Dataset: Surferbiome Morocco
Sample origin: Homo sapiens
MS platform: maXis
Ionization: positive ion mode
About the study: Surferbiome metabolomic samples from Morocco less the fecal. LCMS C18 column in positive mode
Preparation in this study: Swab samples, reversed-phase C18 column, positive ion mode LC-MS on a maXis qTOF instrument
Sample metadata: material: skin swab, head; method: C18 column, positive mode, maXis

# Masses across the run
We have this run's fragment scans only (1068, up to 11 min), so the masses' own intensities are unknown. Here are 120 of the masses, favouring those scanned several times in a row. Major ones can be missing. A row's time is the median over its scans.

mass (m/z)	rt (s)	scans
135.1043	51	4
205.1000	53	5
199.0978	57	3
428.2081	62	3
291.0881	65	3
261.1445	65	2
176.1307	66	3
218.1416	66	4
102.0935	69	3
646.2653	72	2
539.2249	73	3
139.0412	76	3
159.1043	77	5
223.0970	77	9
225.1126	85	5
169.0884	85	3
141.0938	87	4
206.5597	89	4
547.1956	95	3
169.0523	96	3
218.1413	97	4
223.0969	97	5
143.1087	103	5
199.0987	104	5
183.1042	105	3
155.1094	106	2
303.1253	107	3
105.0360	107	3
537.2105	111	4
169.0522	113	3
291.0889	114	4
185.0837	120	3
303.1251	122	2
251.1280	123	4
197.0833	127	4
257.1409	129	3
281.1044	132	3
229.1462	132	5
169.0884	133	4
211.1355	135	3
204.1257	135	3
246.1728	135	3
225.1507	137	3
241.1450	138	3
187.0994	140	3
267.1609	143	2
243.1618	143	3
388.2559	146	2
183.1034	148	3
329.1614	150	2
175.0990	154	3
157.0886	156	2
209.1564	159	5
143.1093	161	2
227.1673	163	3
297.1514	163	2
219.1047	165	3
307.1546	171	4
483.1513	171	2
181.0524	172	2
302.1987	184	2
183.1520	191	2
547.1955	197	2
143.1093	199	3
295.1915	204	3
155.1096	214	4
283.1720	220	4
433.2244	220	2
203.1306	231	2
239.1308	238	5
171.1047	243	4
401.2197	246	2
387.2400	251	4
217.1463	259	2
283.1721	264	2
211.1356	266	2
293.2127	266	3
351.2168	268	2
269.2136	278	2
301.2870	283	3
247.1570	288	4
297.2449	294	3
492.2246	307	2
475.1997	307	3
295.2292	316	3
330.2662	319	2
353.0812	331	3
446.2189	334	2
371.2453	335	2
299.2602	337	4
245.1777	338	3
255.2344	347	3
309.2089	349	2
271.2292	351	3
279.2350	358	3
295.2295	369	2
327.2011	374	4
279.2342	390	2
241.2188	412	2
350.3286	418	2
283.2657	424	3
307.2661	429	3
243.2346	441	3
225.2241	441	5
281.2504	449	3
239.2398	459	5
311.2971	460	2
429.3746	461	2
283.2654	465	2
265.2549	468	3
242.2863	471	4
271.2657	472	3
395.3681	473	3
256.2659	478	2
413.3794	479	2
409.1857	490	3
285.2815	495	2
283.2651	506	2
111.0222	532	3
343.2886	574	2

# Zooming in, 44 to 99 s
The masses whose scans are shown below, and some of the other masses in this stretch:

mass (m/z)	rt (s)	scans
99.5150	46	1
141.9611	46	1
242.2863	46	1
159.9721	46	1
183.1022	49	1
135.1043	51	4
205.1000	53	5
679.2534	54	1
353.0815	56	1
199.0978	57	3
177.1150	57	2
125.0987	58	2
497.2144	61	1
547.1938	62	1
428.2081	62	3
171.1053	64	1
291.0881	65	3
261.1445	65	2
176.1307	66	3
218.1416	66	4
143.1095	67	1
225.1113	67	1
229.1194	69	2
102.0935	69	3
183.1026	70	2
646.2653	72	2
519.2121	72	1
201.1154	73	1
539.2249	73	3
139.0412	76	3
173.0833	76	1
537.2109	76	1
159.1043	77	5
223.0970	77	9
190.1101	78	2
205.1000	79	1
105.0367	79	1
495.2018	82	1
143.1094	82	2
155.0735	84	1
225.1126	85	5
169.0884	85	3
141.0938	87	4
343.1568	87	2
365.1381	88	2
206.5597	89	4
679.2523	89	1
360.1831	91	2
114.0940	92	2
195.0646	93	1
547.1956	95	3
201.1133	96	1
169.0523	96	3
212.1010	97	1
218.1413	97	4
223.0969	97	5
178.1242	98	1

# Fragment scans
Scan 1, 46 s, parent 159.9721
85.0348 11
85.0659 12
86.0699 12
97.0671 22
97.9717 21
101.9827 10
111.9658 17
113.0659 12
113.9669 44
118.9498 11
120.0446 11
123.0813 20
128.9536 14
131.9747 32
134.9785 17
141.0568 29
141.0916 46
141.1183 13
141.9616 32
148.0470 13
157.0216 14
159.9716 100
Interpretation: Best ion formula, uncertain: C4H2NO4S+. This spectrum alone may not be enough to confirm it. Some main peaks are unassigned, so the spectrum may be mixed.

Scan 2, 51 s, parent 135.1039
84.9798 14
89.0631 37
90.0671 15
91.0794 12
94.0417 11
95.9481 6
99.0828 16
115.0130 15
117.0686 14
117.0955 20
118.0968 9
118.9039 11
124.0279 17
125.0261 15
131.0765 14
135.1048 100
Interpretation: Precursor loses 2 H2O to 99.0828.

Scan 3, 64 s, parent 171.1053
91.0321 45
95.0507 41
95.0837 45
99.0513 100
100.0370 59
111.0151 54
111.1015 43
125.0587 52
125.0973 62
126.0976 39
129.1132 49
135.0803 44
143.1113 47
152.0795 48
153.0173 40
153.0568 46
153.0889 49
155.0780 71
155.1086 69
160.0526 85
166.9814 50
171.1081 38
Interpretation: Precursor loses CO to 143.1113.

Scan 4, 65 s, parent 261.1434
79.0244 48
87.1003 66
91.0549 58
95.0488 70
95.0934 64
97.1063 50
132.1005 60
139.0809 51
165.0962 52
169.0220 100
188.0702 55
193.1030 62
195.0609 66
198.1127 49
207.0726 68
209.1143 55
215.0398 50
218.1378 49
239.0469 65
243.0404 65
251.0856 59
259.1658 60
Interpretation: Best ion formula, uncertain: C11H21N2O5+. This spectrum alone may not be enough to confirm it. Some main peaks are unassigned, so the spectrum may be mixed.

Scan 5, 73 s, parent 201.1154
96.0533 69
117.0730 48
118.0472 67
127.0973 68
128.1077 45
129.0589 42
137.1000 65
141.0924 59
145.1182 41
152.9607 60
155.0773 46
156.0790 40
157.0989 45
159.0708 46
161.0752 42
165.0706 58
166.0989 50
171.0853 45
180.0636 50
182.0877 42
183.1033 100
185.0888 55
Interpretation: Best ion formula, uncertain: C10H17O4+. A better scan would help confirm this. Some main peaks are unassigned, so the spectrum may be mixed.

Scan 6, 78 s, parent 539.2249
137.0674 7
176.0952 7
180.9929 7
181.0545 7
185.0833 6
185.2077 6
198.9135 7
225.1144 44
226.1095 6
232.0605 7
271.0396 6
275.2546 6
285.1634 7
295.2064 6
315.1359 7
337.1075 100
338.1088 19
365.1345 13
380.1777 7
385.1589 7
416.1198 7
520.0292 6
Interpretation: Formula candidates: C29H35N2O6S+ 0.08.

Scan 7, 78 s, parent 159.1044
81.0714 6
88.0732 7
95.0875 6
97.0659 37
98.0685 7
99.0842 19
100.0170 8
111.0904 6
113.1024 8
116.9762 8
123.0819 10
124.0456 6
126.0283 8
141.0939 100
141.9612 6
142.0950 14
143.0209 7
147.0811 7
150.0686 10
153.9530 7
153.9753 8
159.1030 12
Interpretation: Likely formula C8H14O3 ([M+H]+, ion C8H15O3+). A better scan would help confirm this. Confidence 0.80.

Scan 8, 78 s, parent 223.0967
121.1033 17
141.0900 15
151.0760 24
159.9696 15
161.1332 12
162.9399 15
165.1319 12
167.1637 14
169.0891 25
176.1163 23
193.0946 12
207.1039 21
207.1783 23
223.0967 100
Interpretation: Best ion formula, uncertain: C10H16NaO4+. This ion alone may not settle the call.

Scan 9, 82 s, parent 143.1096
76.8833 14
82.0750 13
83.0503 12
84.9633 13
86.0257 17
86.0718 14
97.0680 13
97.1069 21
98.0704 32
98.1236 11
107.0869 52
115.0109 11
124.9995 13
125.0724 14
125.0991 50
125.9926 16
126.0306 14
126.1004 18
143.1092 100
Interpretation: Precursor loses H2O to 125.0991, C2H6O to 97.0680.

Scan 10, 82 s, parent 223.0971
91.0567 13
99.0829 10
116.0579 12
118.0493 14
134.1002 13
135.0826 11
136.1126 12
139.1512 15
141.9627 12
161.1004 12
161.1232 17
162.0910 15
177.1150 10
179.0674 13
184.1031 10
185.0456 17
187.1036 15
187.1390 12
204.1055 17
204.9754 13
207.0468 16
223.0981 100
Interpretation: Best ion formula, uncertain: C12H15O4+. A better scan would help confirm this. Some main peaks are unassigned, so the spectrum may be mixed.

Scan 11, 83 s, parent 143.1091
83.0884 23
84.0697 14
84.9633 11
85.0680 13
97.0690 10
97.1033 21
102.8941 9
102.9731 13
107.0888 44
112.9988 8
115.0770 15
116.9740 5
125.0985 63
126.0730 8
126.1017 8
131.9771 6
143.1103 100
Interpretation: Precursor loses H2O to 125.0985, 2 H2O to 107.0888, CH2O2 to 97.1033, C2H4O2 to 83.0884. By mass alone: 125.0985 C8H13O+, 97.1033 C7H13+.

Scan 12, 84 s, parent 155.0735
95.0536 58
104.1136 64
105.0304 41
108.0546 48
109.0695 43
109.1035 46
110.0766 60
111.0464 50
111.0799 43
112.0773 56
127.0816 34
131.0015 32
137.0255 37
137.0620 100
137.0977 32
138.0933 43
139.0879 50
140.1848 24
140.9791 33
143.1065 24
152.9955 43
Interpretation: Precursor loses H2O to 137.0620. By mass alone: 111.0464 C6H7O2+.

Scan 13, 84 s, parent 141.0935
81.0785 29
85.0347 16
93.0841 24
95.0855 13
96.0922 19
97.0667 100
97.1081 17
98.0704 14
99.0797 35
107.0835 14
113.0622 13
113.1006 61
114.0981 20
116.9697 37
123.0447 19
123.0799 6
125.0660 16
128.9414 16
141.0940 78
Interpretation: Precursor loses C2H4 to 113.0622. By mass alone: 113.0622 C6H9O2+.

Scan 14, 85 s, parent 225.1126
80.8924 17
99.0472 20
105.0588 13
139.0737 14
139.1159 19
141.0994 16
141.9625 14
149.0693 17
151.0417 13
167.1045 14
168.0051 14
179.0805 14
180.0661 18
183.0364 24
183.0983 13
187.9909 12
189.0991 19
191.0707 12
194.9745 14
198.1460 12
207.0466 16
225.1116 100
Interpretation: Best ion formula, uncertain: C12H17O4+. A better scan would help confirm this. Some main peaks are unassigned, so the spectrum may be mixed.

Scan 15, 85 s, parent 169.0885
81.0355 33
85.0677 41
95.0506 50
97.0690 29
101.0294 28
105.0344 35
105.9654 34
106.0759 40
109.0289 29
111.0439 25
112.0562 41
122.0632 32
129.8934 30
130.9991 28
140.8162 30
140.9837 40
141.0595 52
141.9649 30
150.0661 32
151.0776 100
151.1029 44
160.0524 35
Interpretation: Assigned ions: 151.0776 C9H11O2+, 111.0439 C6H7O2+, 109.0289 C6H5O2+, 105.0344 C7H5O+, 95.0506 C6H7O+, 81.0355 C5H5O+. Best ion formula, uncertain: C9H13O3+. Some main peaks are unassigned, so the spectrum may be mixed.

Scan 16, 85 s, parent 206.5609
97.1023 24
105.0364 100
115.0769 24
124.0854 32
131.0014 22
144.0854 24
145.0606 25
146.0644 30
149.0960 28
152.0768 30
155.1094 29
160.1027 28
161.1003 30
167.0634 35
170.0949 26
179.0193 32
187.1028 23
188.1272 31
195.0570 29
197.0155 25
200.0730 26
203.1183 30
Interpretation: Not annotated.

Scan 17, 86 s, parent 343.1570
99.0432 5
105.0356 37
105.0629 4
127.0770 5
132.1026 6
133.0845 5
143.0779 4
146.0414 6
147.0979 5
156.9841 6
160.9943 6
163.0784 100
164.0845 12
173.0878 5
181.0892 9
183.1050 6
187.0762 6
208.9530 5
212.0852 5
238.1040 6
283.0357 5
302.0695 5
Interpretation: [M+H]+ of C20H22O5; probably Di(propylene glycol) dibenzoate, CC(COCC(C)OC(=O)c1ccccc1)OC(=O)c1ccccc1 or a near isomer. Confidence 0.75. Class: Benzene and substituted derivatives.
Candidates for C20H22O5 [M+H]+, with the chance of each:
- Di(propylene glycol) dibenzoate, CC(COCC(C)OC(=O)c1ccccc1)OC(=O)c1ccccc1, p=49%
- 2-(2-benzoyloxypropoxy)propyl benzoate, CC(COC(=O)c1ccccc1)OCC(C)OC(=O)c1ccccc1, p=11%
- 3-(3-benzoyloxypropoxy)propyl benzoate, O=C(OCCCOCCCOC(=O)c1ccccc1)c1ccccc1, p=6%
- none of these, p=34%

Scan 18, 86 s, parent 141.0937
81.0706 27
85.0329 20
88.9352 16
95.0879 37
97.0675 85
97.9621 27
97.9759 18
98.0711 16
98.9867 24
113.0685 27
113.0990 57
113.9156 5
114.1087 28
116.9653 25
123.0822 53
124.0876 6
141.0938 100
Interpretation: Precursor loses H2O to 123.0822, CO to 113.0990, CH2O2 to 95.0879. By mass alone: 95.0879 C7H11+.

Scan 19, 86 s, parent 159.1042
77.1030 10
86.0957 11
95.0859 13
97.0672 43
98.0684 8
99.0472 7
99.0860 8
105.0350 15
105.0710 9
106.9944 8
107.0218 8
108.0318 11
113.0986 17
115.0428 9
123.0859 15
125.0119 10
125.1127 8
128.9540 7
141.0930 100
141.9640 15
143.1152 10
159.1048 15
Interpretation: Precursor loses H2O to 141.0930, CH2O2 to 113.0986. By mass alone: 113.0986 C7H13O+, 105.0710 C8H9+, 97.0672 C6H9O+.

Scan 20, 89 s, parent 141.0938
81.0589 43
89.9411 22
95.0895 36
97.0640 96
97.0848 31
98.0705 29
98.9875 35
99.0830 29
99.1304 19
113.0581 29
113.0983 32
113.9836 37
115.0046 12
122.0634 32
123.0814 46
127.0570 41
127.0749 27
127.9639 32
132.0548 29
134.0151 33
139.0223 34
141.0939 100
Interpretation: Precursor loses CO to 113.0983, C2H2O to 99.0830. By mass alone: 99.0830 C6H11O+.

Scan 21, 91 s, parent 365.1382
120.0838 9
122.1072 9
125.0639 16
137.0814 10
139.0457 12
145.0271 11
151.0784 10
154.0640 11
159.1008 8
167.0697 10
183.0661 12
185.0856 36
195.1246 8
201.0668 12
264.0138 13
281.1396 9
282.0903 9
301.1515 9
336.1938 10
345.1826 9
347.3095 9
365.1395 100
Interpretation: Best ion formula, uncertain: C20H22NaO5+. This ion alone may not settle the call.

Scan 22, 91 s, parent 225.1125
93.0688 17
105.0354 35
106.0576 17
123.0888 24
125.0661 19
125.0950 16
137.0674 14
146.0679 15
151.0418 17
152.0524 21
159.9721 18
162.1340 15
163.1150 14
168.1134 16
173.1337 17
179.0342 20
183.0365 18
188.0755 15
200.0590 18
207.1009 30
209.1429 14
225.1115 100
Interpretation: Best ion formula, uncertain: C12H17O4+. A better scan would help confirm this. Some main peaks are unassigned, so the spectrum may be mixed.

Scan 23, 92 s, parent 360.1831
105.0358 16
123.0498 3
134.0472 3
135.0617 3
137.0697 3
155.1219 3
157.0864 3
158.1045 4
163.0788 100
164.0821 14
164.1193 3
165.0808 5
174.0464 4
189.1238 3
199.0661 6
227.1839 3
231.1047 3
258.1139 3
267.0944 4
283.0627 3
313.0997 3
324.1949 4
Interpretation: Best ion formula, uncertain: C20H26NO5+. Some main peaks are unassigned, so the spectrum may be mixed.

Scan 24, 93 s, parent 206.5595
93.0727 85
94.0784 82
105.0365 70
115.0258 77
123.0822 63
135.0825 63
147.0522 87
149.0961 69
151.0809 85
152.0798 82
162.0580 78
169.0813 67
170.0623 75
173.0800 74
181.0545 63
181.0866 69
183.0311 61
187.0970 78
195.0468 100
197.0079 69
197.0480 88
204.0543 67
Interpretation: Not annotated.

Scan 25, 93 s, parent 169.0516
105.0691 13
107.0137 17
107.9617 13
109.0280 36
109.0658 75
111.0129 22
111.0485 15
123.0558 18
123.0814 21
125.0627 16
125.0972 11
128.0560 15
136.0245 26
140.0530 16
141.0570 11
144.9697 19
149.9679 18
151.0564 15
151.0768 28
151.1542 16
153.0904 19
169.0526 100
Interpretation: Best ion formula, uncertain: C8H9O4+. A better scan would help confirm this.

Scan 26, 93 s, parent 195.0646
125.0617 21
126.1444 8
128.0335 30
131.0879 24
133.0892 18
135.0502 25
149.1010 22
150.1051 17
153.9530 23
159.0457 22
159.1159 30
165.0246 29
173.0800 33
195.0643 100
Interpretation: Best ion formula, uncertain: C8H12NaO4+. This ion alone may not settle the call.

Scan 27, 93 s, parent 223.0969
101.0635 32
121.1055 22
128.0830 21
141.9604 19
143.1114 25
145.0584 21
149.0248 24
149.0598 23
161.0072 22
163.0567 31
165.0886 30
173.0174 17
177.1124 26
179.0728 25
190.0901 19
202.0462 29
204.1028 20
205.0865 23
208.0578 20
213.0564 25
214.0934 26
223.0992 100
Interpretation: Best ion formula, uncertain: C12H15O4+. A better scan would help confirm this. Some main peaks are unassigned, so the spectrum may be mixed.

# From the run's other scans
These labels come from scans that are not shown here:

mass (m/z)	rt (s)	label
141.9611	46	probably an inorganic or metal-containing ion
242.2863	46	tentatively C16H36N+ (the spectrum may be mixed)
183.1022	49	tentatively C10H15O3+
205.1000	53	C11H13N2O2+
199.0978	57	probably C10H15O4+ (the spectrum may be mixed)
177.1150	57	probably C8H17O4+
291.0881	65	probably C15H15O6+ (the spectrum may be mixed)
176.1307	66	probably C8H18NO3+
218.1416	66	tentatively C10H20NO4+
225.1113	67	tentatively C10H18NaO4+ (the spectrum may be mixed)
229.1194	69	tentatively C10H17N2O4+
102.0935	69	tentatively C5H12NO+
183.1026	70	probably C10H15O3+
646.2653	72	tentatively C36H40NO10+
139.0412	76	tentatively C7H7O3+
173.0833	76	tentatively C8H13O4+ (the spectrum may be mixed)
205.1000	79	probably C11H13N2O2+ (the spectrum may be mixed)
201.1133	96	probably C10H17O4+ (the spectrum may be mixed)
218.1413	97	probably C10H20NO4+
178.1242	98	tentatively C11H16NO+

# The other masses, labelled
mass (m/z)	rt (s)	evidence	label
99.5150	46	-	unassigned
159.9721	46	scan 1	tentatively C4H2NO4S+ (the spectrum may be mixed)
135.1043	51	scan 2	unassigned
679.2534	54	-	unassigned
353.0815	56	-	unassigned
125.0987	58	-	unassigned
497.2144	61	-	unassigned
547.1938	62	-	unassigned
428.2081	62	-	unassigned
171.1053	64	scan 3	unassigned
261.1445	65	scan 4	tentatively C11H21N2O5+ (the spectrum may be mixed)
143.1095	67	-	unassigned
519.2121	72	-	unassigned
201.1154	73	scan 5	tentatively C10H17O4+ (the spectrum may be mixed)
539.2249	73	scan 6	unassigned
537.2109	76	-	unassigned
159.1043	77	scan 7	probably C8H14O3 [M+H]+
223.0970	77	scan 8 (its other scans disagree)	tentatively C10H16NaO4+
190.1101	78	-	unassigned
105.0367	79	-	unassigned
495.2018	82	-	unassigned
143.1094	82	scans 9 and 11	unassigned
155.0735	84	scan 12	unassigned
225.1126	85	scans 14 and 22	tentatively C12H17O4+ (the spectrum may be mixed)
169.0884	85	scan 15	tentatively C9H13O3+ (the spectrum may be mixed)
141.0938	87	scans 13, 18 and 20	unassigned
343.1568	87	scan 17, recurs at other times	likely Di(propylene glycol) dibenzoate or an isomer, C20H22O5 [M+H]+, usually a lab contaminant (perhaps background, or a peak's tail)
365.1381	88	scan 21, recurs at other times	tentatively C20H22NaO5+ (perhaps background, or a peak's tail)
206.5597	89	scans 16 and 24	unassigned
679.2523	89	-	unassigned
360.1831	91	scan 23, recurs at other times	tentatively C20H26NO5+ (the spectrum may be mixed) (perhaps background, or a peak's tail)
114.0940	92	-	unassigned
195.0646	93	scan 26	tentatively C8H12NaO4+
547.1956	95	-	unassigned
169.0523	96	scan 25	tentatively C8H9O4+
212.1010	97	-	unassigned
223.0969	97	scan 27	tentatively C12H15O4+ (the spectrum may be mixed)